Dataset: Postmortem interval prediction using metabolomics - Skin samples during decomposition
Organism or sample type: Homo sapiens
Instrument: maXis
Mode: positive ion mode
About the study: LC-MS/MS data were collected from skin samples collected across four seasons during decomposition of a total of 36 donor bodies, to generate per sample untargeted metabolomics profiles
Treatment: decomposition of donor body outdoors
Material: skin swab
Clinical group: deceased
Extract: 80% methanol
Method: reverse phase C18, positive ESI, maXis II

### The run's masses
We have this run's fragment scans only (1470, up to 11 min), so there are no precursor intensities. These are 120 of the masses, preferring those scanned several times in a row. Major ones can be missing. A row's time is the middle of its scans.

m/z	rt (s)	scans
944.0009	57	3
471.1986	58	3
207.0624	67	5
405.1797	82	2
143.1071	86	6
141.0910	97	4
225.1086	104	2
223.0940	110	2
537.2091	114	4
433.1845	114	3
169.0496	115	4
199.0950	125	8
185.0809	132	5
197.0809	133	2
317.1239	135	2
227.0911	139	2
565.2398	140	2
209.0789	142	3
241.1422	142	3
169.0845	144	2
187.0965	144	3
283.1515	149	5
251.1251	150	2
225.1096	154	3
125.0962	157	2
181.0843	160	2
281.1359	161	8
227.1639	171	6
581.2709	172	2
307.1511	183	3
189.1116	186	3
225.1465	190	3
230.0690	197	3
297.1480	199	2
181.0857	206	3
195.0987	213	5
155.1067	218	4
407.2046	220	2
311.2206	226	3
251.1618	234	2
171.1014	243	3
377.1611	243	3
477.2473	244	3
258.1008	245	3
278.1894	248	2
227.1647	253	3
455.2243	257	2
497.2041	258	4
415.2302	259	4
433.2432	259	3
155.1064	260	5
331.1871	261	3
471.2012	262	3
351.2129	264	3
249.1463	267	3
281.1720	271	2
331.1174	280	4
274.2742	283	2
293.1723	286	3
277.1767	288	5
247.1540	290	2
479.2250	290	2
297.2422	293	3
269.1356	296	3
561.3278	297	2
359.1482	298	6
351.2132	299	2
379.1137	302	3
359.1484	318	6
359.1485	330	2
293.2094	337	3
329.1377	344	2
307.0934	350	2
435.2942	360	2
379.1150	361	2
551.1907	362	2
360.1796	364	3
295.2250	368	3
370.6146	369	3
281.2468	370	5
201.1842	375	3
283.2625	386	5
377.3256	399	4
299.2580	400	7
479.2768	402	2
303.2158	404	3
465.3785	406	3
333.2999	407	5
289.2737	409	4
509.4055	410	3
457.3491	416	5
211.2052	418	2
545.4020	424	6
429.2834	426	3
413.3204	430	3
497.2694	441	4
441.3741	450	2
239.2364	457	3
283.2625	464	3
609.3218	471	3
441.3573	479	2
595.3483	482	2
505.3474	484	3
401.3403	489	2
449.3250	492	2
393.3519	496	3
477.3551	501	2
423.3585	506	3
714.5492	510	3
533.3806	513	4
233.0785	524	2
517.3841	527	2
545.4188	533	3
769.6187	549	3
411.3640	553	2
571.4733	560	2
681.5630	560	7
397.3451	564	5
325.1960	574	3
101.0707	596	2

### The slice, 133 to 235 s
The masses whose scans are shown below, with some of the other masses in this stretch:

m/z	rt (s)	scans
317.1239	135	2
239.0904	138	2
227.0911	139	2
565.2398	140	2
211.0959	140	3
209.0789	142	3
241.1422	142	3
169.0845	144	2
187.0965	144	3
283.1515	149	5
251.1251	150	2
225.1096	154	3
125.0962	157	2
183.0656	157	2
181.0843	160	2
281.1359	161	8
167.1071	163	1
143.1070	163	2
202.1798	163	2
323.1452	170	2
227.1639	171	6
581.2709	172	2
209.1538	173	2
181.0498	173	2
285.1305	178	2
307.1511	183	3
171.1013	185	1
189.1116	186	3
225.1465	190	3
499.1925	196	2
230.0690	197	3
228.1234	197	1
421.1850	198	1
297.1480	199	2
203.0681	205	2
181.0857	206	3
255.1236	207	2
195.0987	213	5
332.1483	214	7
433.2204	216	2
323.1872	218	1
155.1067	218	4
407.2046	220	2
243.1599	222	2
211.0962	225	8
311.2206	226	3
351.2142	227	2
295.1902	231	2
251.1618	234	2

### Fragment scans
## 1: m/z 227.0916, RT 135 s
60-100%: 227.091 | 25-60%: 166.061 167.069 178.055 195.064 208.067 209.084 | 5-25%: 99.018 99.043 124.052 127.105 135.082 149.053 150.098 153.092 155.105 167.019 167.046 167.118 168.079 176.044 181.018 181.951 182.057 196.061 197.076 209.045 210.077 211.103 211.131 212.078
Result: Composition C11H15O5+; not identified further. This scan alone may not settle the call.

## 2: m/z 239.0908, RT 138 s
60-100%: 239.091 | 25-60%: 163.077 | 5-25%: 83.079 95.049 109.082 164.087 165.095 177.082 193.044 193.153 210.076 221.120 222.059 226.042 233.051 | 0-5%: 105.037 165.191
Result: Ion formula probably C12H15O5+. This scan alone may not settle the call.

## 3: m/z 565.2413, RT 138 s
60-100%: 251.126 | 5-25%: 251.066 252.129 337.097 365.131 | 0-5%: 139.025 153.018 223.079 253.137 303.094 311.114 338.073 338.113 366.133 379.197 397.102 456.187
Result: Ion formula probably C30H38NaO9+.
Peak assignments: 251.066 C14H12NaO3+

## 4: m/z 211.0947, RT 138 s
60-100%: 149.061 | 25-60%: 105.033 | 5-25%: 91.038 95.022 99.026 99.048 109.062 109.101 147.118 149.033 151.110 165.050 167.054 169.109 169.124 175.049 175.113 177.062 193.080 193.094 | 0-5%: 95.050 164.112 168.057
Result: Candidate ion formulas, none certain: C11H15O4+ 0.26. Low-mass fragments fit 91.038 C3H7O3+.

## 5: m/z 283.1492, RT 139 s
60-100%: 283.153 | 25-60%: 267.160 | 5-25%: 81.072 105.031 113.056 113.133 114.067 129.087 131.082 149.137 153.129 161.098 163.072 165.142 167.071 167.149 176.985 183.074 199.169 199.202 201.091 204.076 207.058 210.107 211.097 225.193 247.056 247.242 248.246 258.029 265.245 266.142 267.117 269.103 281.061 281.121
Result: Low-mass fragments fit 113.133 C8H17+, 81.072 C6H9+.

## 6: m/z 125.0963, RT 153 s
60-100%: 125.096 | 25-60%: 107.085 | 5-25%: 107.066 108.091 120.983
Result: Likely formula C8H12O ([M+H]+, ion C8H13O+).
Peak assignments: 107.085 C8H11+; 125.096 C8H13O+ (precursor)

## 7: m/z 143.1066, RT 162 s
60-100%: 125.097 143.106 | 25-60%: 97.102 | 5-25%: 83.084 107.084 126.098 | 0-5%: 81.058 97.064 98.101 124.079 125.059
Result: Likely formula C8H14O2 ([M+H]+, ion C8H15O2+). Class: Lactones.
Possible structures for C8H14O2 [M+H]+ (probability): 15% CCCC1CCCC(=O)O1; 12% gamma-Octanolactone, CCCCC1CCC(=O)O1; 73% something else
Peak assignments: 83.084 C6H11+; 97.102 C7H13+; 125.097 C8H13O+; 143.106 C8H15O2+ (precursor)

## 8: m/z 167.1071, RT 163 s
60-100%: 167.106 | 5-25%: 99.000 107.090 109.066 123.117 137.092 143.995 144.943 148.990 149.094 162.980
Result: Ion formula probably C10H15O2+.

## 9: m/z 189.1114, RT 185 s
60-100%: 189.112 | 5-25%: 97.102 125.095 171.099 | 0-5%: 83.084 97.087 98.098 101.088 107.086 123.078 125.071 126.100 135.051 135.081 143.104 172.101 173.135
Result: Neutral formula C9H16O4 ([M+H]+); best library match Azelaic acid, SMILES O=C(O)CCCCCCCC(=O)O. Shorthand FA 9:1;O2.
Peak assignments: 97.102 C7H13+; 107.086 C8H11+; 125.095 C8H13O+; 135.081 C9H11O+; 189.112 C9H17O4+ (precursor)

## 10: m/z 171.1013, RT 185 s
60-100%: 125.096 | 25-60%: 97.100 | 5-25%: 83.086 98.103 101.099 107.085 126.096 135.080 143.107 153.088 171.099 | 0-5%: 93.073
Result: Appears at about the same time as scan 9, and the two masses fit one molecule, C9H16O4, as [M+H]+ there and [M+H-H2O]+ here. So this ion is probably C9H15O3+.
Peak assignments: 83.086 C6H11+; 97.100 C7H13+; 107.085 C8H11+; 125.096 C8H13O+; 135.080 C9H11O+; 143.107 C8H15O2+

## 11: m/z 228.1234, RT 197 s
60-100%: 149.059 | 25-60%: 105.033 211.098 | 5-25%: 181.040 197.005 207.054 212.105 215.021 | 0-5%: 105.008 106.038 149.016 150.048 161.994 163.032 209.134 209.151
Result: Likely 2-(2-Hydroxyethoxy)ethyl benzoate, O=C(OCCOCCO)c1ccccc1 (C11H14O4, [M+NH4]+).
Possible structures for C11H14O4 [M+NH4]+ (probability): 72% 2-(2-Hydroxyethoxy)ethyl benzoate, O=C(OCCOCCO)c1ccccc1; 28% something else
Peak assignments: 105.033 C7H5O+ benzoyl; 149.059 C9H9O2+; 211.098 C11H15O4+

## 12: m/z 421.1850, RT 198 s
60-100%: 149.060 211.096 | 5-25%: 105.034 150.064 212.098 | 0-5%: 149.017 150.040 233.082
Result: Appears at about the same time as scan 11, and the two masses fit one molecule, C11H14O4, as [M+NH4]+ there and [2M+H]+ here. That would make the ion C22H29O8+.
Peak assignments: 105.034 C7H5O+; 149.060 C9H9O2+; 211.096 C11H15O4+

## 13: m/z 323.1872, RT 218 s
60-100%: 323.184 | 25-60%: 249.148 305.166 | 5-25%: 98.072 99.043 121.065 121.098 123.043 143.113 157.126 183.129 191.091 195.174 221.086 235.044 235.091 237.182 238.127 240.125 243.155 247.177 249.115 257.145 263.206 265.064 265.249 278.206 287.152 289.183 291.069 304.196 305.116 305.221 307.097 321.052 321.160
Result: Unknown.

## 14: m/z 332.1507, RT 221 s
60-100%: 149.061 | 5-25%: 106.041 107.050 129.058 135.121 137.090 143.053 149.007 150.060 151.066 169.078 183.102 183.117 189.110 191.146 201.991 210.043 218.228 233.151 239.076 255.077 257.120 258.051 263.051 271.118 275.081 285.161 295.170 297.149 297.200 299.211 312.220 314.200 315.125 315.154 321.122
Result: Likely formula C18H18O5 ([M+NH4]+, ion C18H22NO5+). This scan alone may not settle the call.
Possible structures for C18H18O5 [M+NH4]+ (probability): 32% Diethylene glycol dibenzoate, O=C(OCCOCCOC(=O)c1ccccc1)c1ccccc1; 68% something else
Peak assignments: 107.050 C7H7O+; 149.061 C9H9O2+; 183.102 C10H15O3+; 183.117 C14H15+; 233.151 C15H21O2+; 257.120 C16H17O3+; 315.125 C18H19O5+

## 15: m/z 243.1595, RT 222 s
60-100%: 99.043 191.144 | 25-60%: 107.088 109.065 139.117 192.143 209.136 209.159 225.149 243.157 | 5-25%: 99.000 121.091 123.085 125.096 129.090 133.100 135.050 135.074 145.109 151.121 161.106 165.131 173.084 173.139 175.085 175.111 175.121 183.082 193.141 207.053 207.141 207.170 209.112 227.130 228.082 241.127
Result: Ion formula probably C13H23O4+. This scan alone may not settle the call. Some main peaks are unassigned, so the spectrum may be mixed.

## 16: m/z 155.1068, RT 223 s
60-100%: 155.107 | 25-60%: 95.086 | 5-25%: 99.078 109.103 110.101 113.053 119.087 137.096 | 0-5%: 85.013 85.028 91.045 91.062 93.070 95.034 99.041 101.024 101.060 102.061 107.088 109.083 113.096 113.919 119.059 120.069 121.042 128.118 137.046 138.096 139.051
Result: Composition C9H15O2+; not identified further. This scan alone may not settle the call.
Possible structures for C9H14O2 [M+H]+ (probability): 12% Godecke, O=C1CC2(CCCCC2)CO1; 10% Octahydrocoumarin, trans-(-)-, O=C1CCC2CCCCC2O1; 5% 5-(1-methylcyclobutyl)oxolan-2-one, CC1(C2CCC(=O)O2)CCC1; 73% something else
Peak assignments: 85.028 C4H5O2+; 93.070 C7H9+; 95.086 C7H11+; 101.060 C5H9O2+; 119.087 C9H11+; 137.096 C9H13O+; 155.107 C9H15O2+ (precursor)

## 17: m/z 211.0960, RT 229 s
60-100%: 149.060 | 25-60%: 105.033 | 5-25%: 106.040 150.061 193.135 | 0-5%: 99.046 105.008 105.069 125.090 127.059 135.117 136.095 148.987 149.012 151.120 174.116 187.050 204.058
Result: Likely 2-(2-Hydroxyethoxy)ethyl benzoate, O=C(OCCOCCO)c1ccccc1 (C11H14O4, [M+H]+). Class: Benzene and substituted derivatives. This scan alone may not settle the call.
Possible structures for C11H14O4 [M+H]+ (probability): 76% 2-(2-Hydroxyethoxy)ethyl benzoate, O=C(OCCOCCO)c1ccccc1; 24% something else
Peak assignments: 105.033 C7H5O+ benzoyl; 149.060 C9H9O2+

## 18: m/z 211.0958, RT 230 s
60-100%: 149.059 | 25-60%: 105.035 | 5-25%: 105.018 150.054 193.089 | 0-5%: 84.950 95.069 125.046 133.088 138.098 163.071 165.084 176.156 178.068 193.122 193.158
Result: Likely 2-(2-Hydroxyethoxy)ethyl benzoate, O=C(OCCOCCO)c1ccccc1 (C11H14O4, [M+H]+). Class: Benzene and substituted derivatives. This scan alone may not settle the call.
Possible structures for C11H14O4 [M+H]+ (probability): 76% 2-(2-Hydroxyethoxy)ethyl benzoate, O=C(OCCOCCO)c1ccccc1; 24% something else
Peak assignments: 105.018 C3H5O4+; 105.035 C7H5O+ benzoyl; 149.059 C9H9O2+

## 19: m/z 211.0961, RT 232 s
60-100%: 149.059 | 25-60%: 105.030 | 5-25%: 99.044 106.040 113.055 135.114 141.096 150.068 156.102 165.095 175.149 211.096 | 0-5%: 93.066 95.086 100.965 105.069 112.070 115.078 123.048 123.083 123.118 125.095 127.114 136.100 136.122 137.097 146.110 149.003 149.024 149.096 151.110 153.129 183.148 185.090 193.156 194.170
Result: Likely formula C11H14O4 ([M+H]+, ion C11H15O4+).
Possible structures for C11H14O4 [M+H]+ (probability): 12% 2-(2-Hydroxyethoxy)ethyl benzoate, O=C(OCCOCCO)c1ccccc1; 88% something else
Peak assignments: 99.044 C5H7O2+; 123.118 C9H15+; 125.095 C8H13O+; 149.059 C9H9O2+; 211.096 C11H15O4+ (precursor)

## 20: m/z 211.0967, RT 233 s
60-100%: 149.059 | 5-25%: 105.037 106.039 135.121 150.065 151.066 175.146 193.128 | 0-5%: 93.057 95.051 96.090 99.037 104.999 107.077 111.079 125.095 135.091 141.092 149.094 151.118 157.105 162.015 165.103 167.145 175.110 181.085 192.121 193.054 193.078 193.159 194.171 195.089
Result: Likely 2-(2-Hydroxyethoxy)ethyl benzoate, O=C(OCCOCCO)c1ccccc1 (C11H14O4, [M+H]+). Class: Benzene and substituted derivatives. This scan alone may not settle the call.
Possible structures for C11H14O4 [M+H]+ (probability): 70% 2-(2-Hydroxyethoxy)ethyl benzoate, O=C(OCCOCCO)c1ccccc1; 30% something else
Peak assignments: 111.079 C7H11O+; 149.059 C9H9O2+; 181.085 C10H13O3+

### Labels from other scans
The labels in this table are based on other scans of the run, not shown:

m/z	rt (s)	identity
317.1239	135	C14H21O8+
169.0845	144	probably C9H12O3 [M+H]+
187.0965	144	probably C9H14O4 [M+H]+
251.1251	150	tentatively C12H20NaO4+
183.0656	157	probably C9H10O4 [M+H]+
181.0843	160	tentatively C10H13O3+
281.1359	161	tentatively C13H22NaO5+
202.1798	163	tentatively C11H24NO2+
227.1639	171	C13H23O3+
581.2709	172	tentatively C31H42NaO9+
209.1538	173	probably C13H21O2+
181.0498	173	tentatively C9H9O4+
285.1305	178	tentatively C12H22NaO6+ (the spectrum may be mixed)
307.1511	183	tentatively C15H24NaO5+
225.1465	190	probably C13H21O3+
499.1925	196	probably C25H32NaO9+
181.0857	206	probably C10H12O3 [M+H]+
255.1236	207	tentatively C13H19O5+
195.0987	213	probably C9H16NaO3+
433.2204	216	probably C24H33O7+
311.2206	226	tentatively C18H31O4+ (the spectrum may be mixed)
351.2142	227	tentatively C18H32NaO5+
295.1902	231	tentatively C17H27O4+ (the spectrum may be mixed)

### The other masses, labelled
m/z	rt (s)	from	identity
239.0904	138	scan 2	tentatively C12H15O5+
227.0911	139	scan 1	probably C11H15O5+
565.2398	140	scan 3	tentatively C30H38NaO9+
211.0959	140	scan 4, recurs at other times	unknown (perhaps background, or a peak's tail)
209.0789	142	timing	probably [M+Na]+ of the molecule that gives 187.0965 (C9H14O4)
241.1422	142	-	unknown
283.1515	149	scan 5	unknown
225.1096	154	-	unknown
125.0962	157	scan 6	probably C8H12O [M+H]+
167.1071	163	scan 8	tentatively C10H15O2+
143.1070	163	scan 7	probably C8H14O2 [M+H]+
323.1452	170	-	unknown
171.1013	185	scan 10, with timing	probably [M+H-H2O]+ of the molecule that gives 189.1116 (putatively Azelaic acid)
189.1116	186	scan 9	putatively Azelaic acid, C9H16O4 [M+H]+
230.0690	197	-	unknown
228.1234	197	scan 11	likely 2-(2-Hydroxyethoxy)ethyl benzoate, C11H14O4 [M+NH4]+, usually a lab contaminant
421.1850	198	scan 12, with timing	probably [2M+H]+ of the molecule that gives 228.1234 (likely 2-(2-Hydroxyethoxy)ethyl benzoate), usually a lab contaminant
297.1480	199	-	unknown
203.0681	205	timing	probably [M+Na]+ of the molecule that gives 181.0857 (C10H12O3)
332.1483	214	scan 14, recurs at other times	probably C18H18O5 [M+NH4]+ (perhaps background, or a peak's tail)
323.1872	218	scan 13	unknown
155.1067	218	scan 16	probably C9H15O2+
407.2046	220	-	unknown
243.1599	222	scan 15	tentatively C13H23O4+ (the spectrum may be mixed)
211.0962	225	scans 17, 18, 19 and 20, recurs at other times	likely 2-(2-Hydroxyethoxy)ethyl benzoate, C11H14O4 [M+H]+, usually a lab contaminant (perhaps background, or a peak's tail)
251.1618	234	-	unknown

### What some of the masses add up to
- At 144 s, 2 masses probably come from one molecule, C9H14O4: 187.0965 [M+H]+ and 209.0789 [M+Na]+.
- At 186 s, 2 masses probably come from one molecule, putatively Azelaic acid (C9H16O4): 189.1116 [M+H]+ and 171.1013 [M+H-H2O]+.
- At 197 s, 2 masses probably come from one molecule, likely 2-(2-Hydroxyethoxy)ethyl benzoate (C11H14O4), usually a lab contaminant: 228.1234 [M+NH4]+ and 421.1850 [2M+H]+.
- At 206 s, 2 masses probably come from one molecule, C10H12O3: 181.0857 [M+H]+ and 203.0681 [M+Na]+.